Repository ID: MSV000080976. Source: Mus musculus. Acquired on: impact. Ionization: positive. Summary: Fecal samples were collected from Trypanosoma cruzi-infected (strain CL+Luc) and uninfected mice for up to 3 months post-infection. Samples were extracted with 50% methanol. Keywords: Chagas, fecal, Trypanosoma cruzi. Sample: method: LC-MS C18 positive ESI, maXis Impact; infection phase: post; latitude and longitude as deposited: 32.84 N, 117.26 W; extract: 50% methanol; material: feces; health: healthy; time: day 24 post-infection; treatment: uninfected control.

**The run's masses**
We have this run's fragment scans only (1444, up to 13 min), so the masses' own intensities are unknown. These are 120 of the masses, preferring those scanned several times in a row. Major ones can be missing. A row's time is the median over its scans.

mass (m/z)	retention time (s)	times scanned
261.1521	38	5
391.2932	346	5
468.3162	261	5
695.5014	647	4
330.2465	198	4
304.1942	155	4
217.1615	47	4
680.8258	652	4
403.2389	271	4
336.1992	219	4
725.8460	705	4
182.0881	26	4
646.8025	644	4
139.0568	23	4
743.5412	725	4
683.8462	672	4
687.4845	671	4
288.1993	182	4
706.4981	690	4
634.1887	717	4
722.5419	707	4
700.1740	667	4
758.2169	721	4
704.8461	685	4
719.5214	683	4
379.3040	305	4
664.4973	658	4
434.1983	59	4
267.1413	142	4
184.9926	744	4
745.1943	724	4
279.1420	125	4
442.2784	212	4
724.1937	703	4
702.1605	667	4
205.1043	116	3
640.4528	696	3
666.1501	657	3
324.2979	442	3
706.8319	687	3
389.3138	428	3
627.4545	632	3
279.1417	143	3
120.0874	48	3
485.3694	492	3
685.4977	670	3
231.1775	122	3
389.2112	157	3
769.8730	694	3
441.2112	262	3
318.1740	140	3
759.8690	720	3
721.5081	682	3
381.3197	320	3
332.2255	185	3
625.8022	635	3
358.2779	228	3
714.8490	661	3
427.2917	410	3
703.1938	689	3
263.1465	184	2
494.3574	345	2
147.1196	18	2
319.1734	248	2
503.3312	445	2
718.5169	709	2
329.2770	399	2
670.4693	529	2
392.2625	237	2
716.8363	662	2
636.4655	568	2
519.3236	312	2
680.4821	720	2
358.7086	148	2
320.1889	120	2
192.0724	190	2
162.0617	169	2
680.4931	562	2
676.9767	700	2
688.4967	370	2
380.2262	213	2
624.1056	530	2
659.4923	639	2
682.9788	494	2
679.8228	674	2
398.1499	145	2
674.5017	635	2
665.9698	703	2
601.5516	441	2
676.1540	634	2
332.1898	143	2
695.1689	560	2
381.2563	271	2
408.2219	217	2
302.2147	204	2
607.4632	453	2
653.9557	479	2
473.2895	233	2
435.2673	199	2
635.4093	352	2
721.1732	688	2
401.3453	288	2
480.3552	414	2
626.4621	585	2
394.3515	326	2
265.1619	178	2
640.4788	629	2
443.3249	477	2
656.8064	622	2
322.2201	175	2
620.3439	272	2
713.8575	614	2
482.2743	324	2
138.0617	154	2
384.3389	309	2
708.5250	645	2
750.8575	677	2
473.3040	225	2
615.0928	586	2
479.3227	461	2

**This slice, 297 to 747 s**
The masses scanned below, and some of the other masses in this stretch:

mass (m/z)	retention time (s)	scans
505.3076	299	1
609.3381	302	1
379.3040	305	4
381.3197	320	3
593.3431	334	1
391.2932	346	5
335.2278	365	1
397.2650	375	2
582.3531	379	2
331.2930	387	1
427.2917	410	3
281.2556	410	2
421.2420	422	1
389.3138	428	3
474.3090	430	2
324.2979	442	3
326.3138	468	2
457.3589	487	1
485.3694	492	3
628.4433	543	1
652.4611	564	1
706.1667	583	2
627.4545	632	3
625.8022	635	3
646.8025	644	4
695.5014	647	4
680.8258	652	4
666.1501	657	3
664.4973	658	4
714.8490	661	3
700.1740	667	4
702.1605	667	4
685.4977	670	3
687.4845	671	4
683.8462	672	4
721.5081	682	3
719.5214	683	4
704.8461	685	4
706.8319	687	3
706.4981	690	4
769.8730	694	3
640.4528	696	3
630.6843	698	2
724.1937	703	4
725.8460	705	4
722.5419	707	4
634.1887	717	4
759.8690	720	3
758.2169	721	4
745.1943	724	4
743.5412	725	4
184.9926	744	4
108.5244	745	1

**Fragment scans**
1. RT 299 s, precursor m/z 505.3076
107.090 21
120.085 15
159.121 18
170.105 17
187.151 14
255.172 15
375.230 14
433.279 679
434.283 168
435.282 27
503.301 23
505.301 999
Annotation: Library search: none. Candidate ion formulas, none certain: C23H45N4O6S+ 0.11.

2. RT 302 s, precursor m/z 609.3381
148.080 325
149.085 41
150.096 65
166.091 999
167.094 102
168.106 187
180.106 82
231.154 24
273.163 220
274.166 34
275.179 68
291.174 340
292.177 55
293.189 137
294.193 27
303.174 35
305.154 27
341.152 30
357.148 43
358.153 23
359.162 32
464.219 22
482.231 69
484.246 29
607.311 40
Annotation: Likely formula C33H44N4O7 ([M+H]+, ion C33H45N4O7+).

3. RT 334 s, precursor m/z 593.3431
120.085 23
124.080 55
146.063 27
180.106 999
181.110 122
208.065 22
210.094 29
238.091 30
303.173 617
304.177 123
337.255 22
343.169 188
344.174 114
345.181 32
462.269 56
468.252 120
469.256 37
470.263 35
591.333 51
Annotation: Ion formula C33H45N4O6+; adduct and structure open.

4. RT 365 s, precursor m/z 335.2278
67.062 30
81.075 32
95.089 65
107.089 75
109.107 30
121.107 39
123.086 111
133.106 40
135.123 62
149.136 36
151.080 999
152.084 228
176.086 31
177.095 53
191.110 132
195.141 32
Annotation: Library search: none. Candidate ion formulas, none certain: C17H35O4S+ 0.30.

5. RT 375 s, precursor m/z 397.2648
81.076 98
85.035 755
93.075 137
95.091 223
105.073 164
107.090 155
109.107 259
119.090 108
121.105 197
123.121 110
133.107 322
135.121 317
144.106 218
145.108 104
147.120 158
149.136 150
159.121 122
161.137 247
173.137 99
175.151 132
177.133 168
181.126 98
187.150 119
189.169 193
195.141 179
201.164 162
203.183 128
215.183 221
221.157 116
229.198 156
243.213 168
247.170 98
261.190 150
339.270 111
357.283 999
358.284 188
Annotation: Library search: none. Formula: undetermined.

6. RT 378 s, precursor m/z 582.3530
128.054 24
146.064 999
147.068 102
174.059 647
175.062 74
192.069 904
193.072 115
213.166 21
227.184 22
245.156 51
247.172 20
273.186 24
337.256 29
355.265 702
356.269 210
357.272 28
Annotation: Best ion formula, uncertain: C30H50N3O6S+. The selected precursor is its M+2 isotope peak.

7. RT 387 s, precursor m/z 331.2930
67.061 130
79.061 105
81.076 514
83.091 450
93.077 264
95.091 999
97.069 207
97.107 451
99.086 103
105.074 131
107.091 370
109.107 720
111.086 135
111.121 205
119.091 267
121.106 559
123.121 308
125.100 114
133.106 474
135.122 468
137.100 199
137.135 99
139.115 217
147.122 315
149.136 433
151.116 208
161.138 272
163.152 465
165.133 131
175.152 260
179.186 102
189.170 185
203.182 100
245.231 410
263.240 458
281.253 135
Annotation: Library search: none. Formula: undetermined.

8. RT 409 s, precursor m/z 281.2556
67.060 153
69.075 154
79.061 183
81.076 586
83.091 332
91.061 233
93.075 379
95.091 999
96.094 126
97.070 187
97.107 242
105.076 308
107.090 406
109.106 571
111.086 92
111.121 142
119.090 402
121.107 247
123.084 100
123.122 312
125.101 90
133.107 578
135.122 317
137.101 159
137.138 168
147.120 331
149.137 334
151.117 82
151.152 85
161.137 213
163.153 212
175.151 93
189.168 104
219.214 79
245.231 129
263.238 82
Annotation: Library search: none. Formula: undetermined.

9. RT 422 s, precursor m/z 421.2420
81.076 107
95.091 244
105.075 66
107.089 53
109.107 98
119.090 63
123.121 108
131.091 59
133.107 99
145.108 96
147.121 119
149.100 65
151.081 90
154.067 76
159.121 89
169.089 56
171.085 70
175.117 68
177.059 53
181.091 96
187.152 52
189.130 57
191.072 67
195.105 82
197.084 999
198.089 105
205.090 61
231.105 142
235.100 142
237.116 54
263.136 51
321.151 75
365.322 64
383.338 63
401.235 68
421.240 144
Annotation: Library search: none. Candidate ion formulas, none certain: C24H37O4S+ 0.13.

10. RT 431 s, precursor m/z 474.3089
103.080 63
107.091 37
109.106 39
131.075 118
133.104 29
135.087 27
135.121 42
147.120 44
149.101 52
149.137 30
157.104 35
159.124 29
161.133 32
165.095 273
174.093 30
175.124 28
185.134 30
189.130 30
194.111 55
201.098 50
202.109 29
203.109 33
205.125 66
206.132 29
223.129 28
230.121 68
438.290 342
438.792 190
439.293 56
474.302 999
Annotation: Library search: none. Formula: undetermined. Neutral losses: 2 H2O to 438.290.

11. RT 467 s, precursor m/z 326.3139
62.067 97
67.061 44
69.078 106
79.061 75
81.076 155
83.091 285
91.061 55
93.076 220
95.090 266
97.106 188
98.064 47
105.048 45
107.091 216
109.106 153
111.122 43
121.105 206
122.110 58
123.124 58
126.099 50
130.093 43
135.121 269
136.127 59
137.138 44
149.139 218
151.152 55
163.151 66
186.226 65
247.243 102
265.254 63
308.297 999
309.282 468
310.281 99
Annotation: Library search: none. Formula: undetermined.

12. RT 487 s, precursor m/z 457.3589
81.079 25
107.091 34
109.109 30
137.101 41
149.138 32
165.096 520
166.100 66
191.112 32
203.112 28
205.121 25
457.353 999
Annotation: Best ion formula, uncertain: C26H49O6+. This scan alone may not settle the call.

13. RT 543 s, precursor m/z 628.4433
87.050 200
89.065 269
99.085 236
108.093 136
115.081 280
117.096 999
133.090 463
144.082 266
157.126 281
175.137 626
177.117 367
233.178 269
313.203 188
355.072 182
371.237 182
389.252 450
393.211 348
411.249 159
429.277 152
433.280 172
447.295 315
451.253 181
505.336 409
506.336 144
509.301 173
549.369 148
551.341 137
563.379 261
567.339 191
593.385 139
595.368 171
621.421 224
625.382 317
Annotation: Reads as siloxane background ion. This scan alone may not settle the call.

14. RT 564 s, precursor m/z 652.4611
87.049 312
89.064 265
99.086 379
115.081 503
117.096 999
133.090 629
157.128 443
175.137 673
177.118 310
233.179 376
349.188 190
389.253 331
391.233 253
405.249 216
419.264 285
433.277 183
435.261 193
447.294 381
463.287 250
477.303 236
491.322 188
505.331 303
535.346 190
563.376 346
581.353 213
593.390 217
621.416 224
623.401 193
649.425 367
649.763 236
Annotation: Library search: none. Formula: undetermined. Neutral losses: CH5N to 621.416, C3H9N to 593.390.

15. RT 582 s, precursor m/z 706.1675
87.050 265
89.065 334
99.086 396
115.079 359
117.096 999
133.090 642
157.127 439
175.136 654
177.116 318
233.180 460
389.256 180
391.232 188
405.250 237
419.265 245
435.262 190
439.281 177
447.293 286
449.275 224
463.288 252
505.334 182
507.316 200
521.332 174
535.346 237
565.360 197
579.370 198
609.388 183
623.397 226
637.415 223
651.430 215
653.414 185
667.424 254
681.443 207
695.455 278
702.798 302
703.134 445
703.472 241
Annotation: Level 4: C33H38BrFNO10+.

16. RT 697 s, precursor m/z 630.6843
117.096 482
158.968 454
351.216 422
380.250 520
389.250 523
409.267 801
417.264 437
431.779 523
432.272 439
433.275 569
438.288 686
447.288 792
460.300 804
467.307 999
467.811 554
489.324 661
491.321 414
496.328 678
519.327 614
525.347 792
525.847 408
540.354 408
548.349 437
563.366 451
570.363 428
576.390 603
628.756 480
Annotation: Reads as inorganic or metal-containing ion. This scan alone may not settle the call.

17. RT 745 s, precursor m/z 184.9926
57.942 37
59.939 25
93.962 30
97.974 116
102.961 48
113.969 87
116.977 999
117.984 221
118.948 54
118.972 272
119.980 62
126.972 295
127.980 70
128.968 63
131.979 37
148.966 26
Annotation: Reads as inorganic or metal-containing ion.

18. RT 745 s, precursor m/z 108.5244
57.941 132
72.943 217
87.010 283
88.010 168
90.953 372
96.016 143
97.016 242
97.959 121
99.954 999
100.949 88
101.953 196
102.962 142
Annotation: Reads as inorganic or metal-containing ion.

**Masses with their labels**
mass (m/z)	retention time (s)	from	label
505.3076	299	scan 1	unlabelled
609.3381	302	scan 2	probably C33H44N4O7 [M+H]+
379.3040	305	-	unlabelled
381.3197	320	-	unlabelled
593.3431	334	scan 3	probably C33H45N4O6+
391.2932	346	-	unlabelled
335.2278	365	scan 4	unlabelled
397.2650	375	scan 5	unlabelled
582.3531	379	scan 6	perhaps an isotope peak of C30H50N3O6S+
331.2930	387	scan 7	unlabelled
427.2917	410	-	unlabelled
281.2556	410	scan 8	unlabelled
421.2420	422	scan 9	unlabelled
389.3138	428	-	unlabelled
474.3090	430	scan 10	unlabelled
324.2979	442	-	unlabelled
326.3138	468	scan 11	unlabelled
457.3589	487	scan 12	tentatively C26H49O6+
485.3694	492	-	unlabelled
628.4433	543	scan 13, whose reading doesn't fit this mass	unlabelled
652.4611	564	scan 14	unlabelled
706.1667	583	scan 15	C33H38BrFNO10+, in a PEG-type series, so probably a contaminant
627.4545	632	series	probably a PEG-type polymer or detergent, in a series with steps of C2H4O
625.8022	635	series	probably a PEG-type polymer or detergent, in a series with steps of C2H4O
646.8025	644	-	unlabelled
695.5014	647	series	probably a PEG-type polymer or detergent, in a series with steps of C2H4O
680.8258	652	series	probably a PEG-type polymer or detergent, in a series with steps of C2H4O
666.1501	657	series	probably a PEG-type polymer or detergent, in a series with steps of C2H4O
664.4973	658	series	probably a PEG-type polymer or detergent, in a series with steps of C2H4O
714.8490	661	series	probably a PEG-type polymer or detergent, in a series with steps of C2H4O
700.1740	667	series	probably a PEG-type polymer or detergent, in a series with steps of C2H4O
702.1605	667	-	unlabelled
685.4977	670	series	probably a PEG-type polymer or detergent, in a series with steps of C2H4O
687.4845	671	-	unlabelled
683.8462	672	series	probably a PEG-type polymer or detergent, in a series with steps of C2H4O
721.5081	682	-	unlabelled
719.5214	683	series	probably a PEG-type polymer or detergent, in a series with steps of C2H4O
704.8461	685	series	probably a PEG-type polymer or detergent, in a series with steps of C2H4O
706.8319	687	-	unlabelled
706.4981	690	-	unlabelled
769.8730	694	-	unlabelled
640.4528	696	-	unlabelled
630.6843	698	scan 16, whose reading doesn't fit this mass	unlabelled
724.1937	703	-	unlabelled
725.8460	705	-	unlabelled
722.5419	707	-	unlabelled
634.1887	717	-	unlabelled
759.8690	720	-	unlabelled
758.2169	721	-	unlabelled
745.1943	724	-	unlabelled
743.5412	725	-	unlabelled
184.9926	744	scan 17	probably an inorganic or metal-containing ion
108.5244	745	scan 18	probably an inorganic or metal-containing ion